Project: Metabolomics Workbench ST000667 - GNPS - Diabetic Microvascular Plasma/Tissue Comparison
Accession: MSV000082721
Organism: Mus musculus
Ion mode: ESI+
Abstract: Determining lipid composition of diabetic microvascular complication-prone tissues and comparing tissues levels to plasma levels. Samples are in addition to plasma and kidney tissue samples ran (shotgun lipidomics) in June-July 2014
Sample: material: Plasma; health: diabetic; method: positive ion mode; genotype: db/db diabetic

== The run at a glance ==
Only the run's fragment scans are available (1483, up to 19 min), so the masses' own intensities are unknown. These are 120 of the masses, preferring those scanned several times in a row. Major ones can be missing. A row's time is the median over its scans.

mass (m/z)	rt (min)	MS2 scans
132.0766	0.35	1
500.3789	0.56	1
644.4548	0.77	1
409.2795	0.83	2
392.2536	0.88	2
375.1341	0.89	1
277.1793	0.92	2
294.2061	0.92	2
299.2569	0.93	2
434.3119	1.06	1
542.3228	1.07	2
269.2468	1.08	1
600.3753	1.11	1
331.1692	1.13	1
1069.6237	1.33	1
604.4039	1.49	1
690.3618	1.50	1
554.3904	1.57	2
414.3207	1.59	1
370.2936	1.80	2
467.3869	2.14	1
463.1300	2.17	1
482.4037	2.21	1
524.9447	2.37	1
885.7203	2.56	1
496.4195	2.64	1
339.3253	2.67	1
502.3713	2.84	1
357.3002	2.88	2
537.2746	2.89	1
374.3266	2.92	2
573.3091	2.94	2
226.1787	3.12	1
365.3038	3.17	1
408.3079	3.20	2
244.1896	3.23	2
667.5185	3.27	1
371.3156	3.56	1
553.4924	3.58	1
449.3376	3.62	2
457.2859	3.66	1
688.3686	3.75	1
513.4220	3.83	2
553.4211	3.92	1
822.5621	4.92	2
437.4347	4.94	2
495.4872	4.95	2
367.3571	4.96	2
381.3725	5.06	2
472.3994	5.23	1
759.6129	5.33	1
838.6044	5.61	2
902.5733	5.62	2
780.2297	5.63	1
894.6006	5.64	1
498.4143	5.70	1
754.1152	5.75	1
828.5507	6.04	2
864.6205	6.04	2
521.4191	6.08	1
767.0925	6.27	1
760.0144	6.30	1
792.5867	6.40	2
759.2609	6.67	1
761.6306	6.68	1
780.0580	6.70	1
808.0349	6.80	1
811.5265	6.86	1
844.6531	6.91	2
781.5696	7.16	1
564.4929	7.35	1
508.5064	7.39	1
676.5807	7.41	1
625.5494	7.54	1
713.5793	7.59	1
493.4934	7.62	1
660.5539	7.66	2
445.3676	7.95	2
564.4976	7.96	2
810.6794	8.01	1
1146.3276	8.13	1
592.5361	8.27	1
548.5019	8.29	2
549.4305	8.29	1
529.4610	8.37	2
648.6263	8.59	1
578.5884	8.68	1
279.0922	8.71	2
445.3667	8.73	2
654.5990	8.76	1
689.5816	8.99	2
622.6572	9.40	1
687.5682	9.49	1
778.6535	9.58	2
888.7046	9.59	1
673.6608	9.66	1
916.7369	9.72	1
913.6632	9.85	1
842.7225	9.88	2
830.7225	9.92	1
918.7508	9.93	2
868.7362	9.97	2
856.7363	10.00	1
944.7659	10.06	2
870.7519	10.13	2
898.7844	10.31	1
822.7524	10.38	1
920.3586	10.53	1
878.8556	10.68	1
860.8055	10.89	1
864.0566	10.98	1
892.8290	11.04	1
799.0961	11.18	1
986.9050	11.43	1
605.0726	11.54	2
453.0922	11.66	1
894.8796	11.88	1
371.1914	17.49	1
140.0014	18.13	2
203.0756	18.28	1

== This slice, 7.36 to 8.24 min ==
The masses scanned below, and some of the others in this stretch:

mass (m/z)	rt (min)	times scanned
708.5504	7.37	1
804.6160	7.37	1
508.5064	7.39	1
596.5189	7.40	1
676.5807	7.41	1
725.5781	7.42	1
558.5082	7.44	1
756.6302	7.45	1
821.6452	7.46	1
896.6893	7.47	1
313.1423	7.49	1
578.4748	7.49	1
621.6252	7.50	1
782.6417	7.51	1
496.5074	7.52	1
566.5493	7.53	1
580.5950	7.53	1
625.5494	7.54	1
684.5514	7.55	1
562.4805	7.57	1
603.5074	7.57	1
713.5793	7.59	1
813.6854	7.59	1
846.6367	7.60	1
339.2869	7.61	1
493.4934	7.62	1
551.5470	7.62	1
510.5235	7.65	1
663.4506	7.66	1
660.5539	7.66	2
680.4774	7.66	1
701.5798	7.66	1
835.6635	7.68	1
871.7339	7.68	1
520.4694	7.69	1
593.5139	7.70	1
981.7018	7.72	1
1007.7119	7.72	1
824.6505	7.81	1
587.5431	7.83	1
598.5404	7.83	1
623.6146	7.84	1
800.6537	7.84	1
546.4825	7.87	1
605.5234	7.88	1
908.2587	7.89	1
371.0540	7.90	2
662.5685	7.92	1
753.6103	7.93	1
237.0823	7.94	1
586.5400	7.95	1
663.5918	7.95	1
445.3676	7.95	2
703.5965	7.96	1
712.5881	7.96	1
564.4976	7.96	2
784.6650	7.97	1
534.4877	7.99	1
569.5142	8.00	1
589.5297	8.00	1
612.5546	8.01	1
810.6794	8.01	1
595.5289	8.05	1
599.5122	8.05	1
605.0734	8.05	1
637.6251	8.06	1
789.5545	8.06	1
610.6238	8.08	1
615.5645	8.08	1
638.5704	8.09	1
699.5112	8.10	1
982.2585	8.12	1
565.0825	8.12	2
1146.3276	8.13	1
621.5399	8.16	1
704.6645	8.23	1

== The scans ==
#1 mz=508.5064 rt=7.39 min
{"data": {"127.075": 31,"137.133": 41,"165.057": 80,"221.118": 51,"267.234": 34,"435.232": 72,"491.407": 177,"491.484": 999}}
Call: Tentative composition C33H66NO2+.
Peak assignments: 137.133 C10H17+ | 491.484 C33H63O2+

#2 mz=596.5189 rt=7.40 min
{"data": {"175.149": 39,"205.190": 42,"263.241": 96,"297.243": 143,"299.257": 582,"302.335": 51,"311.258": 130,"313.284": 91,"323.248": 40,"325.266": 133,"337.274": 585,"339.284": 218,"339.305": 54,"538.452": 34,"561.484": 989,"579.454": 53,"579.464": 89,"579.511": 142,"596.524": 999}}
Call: Tentative composition C36H70NO5+. A better scan would help confirm this.

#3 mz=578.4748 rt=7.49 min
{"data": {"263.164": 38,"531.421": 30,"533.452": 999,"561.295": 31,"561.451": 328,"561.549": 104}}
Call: Tentative composition C35H64NO5+. The call may need more than this one scan.

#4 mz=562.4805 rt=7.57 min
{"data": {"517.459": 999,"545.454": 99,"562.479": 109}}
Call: Tentative composition C35H64NO4+.
Peak assignments: 517.459 C34H61O3+ | 545.454 C35H61O4+ | 562.479 C35H64NO4+ precursor

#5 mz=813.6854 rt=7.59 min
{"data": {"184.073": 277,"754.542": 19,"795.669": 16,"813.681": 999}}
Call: Probably SM 42:2;O2, C47H93N2O6P, as [M+H]+.
Peak assignments: 184.073 C5H15NO4P+ | 795.669 C47H92N2O5P+ | 813.681 C47H94N2O6P+ precursor

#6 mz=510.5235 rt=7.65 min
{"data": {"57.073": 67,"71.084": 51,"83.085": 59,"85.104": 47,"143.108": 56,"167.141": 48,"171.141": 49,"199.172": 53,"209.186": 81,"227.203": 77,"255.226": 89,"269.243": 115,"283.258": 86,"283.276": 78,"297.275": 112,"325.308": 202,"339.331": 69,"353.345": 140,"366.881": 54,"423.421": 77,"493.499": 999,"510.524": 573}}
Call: Mass differences fit NH3 to 493.499. Formula candidates: C33H68NO2+ 0.72. Assuming C33H68NO2+: assigned ions: 493.499 C33H65O2+, 423.421 C28H55O2+, 325.308 C21H41O2+, 83.085 C6H11+.

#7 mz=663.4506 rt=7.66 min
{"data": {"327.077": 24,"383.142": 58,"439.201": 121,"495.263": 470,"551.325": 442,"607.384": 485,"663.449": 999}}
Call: Tentative composition C42H64O4P+. This ion alone may not settle the call.

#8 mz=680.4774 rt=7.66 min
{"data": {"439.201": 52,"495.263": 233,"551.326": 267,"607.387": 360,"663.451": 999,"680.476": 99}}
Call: [M+NH4]+ of C42H63O4P; probably Tris(2,4-di-tert-butylphenyl)phosphate, CC(C)(C)c1ccc(OP(=O)(Oc2ccc(C(C)(C)C)cc2C(C)(C)C)Oc2ccc(C(C)(C)C)cc2C(C)(C)C)c(C(C)(C)C)c1 or a near isomer.
Peak assignments: 439.201 C26H32O4P+ | 495.263 C30H40O4P+ | 551.326 C34H48O4P+ | 663.451 C42H64O4P+ | 680.476 C42H67NO4P+ precursor
Possible structures for C42H63O4P [M+NH4]+ (probability): Tris(2,4-di-tert-butylphenyl)phosphate, CC(C)(C)c1ccc(OP(=O)(Oc2ccc(C(C)(C)C)cc2C(C)(C)C)Oc2ccc(C(C)(C)C)cc2C(C)(C)C)c(C(C)(C)C)c1 0.36 | tris(3,5-ditert-butylphenyl) phosphate, CC(C)(C)c1cc(OP(=O)(Oc2cc(C(C)(C)C)cc(C(C)(C)C)c2)Oc2cc(C(C)(C)C)cc(C(C)(C)C)c2)cc(C(C)(C)C)c1 0.04 | other 0.60

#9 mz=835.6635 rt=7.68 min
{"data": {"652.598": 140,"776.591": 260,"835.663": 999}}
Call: Elutes with scan 5, and the two masses fit one molecule, C47H93N2O6P, as [M+H]+ there and [M+Na]+ here. Probably SM 42:2;O2, C47H93N2O6P, as [M+Na]+.
Peak assignments: 776.591 C44H84NNaO6P+ | 835.663 C47H93N2NaO6P+ precursor

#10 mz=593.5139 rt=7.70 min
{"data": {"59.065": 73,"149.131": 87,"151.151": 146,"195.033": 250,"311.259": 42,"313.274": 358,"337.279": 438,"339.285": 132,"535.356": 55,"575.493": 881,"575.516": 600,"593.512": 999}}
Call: The ion is C37H69O5+. A better scan would help confirm this. Much of the strong signal is not assigned to this ion.

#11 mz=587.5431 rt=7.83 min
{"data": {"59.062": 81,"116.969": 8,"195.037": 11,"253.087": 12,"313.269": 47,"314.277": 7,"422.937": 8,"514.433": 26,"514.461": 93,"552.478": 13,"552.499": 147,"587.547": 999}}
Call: Tentative composition C35H72NO5+. What was isolated is the M+1 isotope of that ion.

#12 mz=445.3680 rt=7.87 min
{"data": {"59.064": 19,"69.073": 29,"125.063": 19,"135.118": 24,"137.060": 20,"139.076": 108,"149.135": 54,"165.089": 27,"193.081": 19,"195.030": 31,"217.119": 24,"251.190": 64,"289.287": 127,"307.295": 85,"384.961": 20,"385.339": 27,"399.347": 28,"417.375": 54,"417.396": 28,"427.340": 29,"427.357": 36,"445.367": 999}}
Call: Tentative composition C29H49O3+. The call may need more than this one scan.

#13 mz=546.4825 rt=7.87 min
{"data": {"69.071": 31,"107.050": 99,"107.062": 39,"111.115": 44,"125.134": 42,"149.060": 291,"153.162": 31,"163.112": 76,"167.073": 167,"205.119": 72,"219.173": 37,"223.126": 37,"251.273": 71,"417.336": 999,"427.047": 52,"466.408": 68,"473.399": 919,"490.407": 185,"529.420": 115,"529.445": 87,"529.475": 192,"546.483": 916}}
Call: Low-mass fragments fit 163.112 C11H15O+, 107.050 C7H7O+.

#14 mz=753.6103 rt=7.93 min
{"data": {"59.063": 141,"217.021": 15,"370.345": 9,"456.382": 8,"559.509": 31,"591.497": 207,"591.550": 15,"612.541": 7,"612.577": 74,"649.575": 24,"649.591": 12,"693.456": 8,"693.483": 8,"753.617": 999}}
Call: Tentative composition C47H81N2O5+. This ion alone may not settle the call.
Peak assignments: 370.345 C26H44N+ | 559.509 C37H67O3+ | 591.497 C37H67O5+ | 591.550 C42H71O+ | 649.575 C41H77O5+ | 753.617 C47H81N2O5+ precursor

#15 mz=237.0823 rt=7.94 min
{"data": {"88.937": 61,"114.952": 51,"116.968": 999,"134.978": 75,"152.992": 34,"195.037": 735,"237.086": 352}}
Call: Likely inorganic or metal-containing ion.

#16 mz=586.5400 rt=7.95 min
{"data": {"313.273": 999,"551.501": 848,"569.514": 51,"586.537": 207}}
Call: The fragments point to diacylglycerol: DG 16:0_16:0, C35H68O5, [M+NH4]+. The spectrum gives chain length, not branching or attachment site.
Peak assignments: 313.273 C19H37O3+ | 551.501 C35H67O4+ | 569.514 C35H69O5+ | 586.537 C35H72NO5+ precursor

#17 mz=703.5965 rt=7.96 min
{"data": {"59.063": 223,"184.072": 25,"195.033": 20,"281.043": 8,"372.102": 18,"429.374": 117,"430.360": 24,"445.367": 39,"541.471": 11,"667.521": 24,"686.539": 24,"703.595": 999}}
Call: Tentative composition C43H79N2O5+. This ion alone may not settle the call.

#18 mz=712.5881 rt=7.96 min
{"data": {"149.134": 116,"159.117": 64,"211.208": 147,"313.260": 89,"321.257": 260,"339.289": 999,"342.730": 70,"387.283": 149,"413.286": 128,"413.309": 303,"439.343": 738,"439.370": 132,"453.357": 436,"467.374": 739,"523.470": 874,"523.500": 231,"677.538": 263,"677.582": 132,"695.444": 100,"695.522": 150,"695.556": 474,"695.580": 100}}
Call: Tentative composition C45H78NO5+.
Peak assignments: 159.117 C12H15+ | 321.257 C24H33+ | 339.289 C21H39O3+ | 439.343 C26H47O5+ | 453.357 C27H49O5+ | 467.374 C28H51O5+ | 523.470 C33H63O4+

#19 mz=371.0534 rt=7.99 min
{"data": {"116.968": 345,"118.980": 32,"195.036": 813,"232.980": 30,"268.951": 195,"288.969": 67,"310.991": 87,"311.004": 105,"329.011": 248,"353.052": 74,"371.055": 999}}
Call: Likely metal adduct ion.

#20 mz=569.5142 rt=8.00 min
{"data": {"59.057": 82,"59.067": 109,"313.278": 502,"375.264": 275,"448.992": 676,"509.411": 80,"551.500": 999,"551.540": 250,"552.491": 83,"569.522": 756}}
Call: Elutes with scan 16, and together they fit one molecule, C35H68O5, as [M+NH4]+ there and [M+H]+ here. That would make the ion C35H69O5+.

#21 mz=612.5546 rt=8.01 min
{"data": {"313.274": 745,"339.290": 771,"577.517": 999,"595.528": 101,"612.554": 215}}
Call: DG 16:0_18:1, C37H70O5, [M+NH4]+; diacylglycerol by its class-specific fragments. Chain lengths come from the fragments; sn-positions and double-bond positions are open.
Peak assignments: 313.274 C19H37O3+ | 339.290 C21H39O3+ | 577.517 C37H69O4+ | 595.528 C37H71O5+ | 612.554 C37H74NO5+ precursor

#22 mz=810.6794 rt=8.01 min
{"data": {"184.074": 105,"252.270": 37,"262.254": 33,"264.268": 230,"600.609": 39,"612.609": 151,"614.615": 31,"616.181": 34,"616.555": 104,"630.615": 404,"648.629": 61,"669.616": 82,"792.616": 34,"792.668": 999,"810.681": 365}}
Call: Tentatively the lipid HexCer 42:2;O2 (C48H91NO8, [M+H]+).
Peak assignments: 264.268 C18H34N+ | 612.609 C42H78NO+ | 616.555 C36H74NO6+ | 630.615 C42H80NO2+ | 648.629 C42H82NO3+ | 669.616 C45H81O3+ | 792.668 C48H90NO7+ | 810.681 C48H92NO8+ precursor

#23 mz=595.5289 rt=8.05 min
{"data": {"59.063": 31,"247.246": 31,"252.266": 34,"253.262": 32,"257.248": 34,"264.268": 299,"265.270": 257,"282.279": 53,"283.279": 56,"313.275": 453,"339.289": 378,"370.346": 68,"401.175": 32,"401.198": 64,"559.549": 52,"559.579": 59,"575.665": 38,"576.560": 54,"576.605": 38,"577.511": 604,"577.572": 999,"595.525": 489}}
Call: Elutes with scan 21, and the two masses fit one molecule, C37H70O5, as [M+NH4]+ there and [M+H]+ here. The ion is then C37H71O5+.

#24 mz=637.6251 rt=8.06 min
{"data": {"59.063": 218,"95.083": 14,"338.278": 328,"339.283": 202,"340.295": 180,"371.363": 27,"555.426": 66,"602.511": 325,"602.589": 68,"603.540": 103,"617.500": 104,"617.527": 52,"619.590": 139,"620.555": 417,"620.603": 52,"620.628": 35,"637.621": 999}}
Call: Mass differences fit NH3 to 620.603, H2O + NH3 to 602.589.

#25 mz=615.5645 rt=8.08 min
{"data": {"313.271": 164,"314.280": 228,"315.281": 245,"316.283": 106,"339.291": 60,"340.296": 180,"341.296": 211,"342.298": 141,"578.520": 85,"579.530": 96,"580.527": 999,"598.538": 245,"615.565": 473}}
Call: Mass differences fit NH3 to 598.538, H2O + NH3 to 580.527. Formula candidates: C36H75N2O5+ 0.69. The first would be C36H71NO5 as [M+NH4]+. Assuming C36H75N2O5+: assigned ions: 598.538 C36H72NO5+, 580.527 C36H70NO4+, 315.281 C21H35N2+.

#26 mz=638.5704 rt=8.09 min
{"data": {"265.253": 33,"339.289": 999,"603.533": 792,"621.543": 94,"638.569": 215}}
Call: [M+NH4]+ of DG 18:1_18:1, C39H72O5 (rule-based lipid annotation). Chain lengths come from the fragments; sn-positions and double-bond positions are open.
Peak assignments: 339.289 C21H39O3+ | 603.533 C39H71O4+ | 621.543 C39H73O5+ | 638.569 C39H76NO5+ precursor

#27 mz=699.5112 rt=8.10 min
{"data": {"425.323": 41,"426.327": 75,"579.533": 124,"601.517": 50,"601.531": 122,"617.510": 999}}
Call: Likely inorganic or metal-containing ion.

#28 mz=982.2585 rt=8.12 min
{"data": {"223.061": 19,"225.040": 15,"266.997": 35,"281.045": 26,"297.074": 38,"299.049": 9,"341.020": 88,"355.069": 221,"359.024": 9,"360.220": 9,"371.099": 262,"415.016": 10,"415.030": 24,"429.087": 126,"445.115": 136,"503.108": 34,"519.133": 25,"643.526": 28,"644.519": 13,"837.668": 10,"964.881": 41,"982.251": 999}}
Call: Likely siloxane background ion.

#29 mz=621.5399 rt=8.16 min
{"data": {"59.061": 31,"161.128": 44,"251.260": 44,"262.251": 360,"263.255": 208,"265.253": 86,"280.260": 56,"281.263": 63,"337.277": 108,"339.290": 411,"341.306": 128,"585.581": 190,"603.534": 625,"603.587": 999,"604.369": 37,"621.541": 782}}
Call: Appears at about the same time as scan 26, and together they fit one molecule, C39H72O5, as [M+NH4]+ there and [M+H]+ here. So this ion is probably C39H73O5+.

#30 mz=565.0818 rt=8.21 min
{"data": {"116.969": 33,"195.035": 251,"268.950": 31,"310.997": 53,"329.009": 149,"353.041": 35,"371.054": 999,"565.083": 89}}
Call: Formula candidates: C16H27N2O16P2+ 0.15.

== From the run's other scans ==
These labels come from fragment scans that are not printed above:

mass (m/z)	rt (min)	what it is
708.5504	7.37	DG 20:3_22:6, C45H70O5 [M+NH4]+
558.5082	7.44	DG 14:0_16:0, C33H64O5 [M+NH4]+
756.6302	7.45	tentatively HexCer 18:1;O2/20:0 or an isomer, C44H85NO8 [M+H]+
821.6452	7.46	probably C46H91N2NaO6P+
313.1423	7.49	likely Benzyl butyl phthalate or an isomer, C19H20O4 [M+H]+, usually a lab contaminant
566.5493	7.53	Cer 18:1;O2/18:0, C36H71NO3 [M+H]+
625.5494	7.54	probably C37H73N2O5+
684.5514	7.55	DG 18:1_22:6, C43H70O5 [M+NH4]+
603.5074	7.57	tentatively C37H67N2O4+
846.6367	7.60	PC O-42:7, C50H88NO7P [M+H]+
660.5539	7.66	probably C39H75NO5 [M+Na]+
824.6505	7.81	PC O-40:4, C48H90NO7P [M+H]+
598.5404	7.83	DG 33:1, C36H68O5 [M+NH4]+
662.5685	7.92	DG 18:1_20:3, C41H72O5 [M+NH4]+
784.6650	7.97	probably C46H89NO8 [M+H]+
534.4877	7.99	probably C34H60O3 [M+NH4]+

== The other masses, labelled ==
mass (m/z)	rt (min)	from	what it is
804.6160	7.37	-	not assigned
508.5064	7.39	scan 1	tentatively C33H66NO2+
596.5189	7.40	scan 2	tentatively C36H70NO5+
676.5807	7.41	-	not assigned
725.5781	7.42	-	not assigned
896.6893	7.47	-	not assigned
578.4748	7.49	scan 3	tentatively C35H64NO5+
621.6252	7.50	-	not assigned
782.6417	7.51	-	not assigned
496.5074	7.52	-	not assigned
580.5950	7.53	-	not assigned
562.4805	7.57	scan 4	tentatively C35H64NO4+
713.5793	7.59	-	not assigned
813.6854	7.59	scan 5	likely SM 42:2;O2, C47H93N2O6P [M+H]+
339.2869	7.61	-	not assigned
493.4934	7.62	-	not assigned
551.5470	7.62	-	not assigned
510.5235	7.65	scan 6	not assigned
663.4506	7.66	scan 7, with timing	probably [M+H]+ of the molecule that gives 680.4774 (likely Tris(2,4-di-tert-butylphenyl)phosphate or an isomer), usually a lab contaminant
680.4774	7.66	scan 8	likely Tris(2,4-di-tert-butylphenyl)phosphate or an isomer, C42H63O4P [M+NH4]+, usually a lab contaminant
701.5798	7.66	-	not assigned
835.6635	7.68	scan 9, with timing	probably [M+Na]+ of the molecule that gives 813.6854 (likely SM 42:2;O2)
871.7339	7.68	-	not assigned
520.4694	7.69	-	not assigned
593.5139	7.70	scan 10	probably C37H69O5+ (the spectrum may be mixed)
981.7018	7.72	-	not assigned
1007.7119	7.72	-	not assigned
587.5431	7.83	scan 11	perhaps an isotope peak of C35H72NO5+
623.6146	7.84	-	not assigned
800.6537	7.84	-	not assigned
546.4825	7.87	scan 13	not assigned
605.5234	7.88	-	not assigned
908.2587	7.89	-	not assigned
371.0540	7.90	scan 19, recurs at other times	probably a metal adduct ion (perhaps background, or a peak's tail)
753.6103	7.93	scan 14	tentatively C47H81N2O5+
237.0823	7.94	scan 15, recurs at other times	probably an inorganic or metal-containing ion (perhaps background, or a peak's tail)
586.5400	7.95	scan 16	DG 16:0_16:0, C35H68O5 [M+NH4]+
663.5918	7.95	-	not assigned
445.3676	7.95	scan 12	tentatively C29H49O3+
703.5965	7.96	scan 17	tentatively C43H79N2O5+
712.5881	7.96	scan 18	tentatively C45H78NO5+
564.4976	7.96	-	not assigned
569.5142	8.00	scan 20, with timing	probably [M+H]+ of the molecule that gives 586.5400 (DG 16:0_16:0)
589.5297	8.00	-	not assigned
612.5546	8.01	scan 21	DG 16:0_18:1, C37H70O5 [M+NH4]+
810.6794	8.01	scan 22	tentatively HexCer 42:2;O2, C48H91NO8 [M+H]+
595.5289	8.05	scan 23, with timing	probably [M+H]+ of the molecule that gives 612.5546 (DG 16:0_18:1)
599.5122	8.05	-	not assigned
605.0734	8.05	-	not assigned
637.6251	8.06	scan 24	not assigned
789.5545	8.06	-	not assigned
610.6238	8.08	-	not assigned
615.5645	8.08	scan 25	not assigned
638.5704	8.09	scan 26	DG 18:1_18:1, C39H72O5 [M+NH4]+
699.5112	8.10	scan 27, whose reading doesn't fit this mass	not assigned
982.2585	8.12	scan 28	probably a siloxane background ion
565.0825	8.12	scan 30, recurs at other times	not assigned (perhaps background, or a peak's tail)
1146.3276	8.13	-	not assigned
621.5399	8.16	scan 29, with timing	probably [M+H]+ of the molecule that gives 638.5704 (DG 18:1_18:1)
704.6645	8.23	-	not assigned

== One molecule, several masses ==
- At 7.59 min, 2 masses probably come from one molecule, likely SM 42:2;O2 (C47H93N2O6P): 813.6854 [M+H]+ and 835.6635 [M+Na]+.
- At 7.66 min, 2 masses probably come from one molecule, likely Tris(2,4-di-tert-butylphenyl)phosphate or an isomer (C42H63O4P), usually a lab contaminant: 680.4774 [M+NH4]+ and 663.4506 [M+H]+.
- At 7.95 min, 2 masses probably come from one molecule, DG 16:0_16:0 (C35H68O5): 586.5400 [M+NH4]+ and 569.5142 [M+H]+.
- At 8.01 min, 2 masses probably come from one molecule, DG 16:0_18:1 (C37H70O5): 612.5546 [M+NH4]+ and 595.5289 [M+H]+.
- At 8.09 min, 2 masses probably come from one molecule, DG 18:1_18:1 (C39H72O5): 638.5704 [M+NH4]+ and 621.5399 [M+H]+.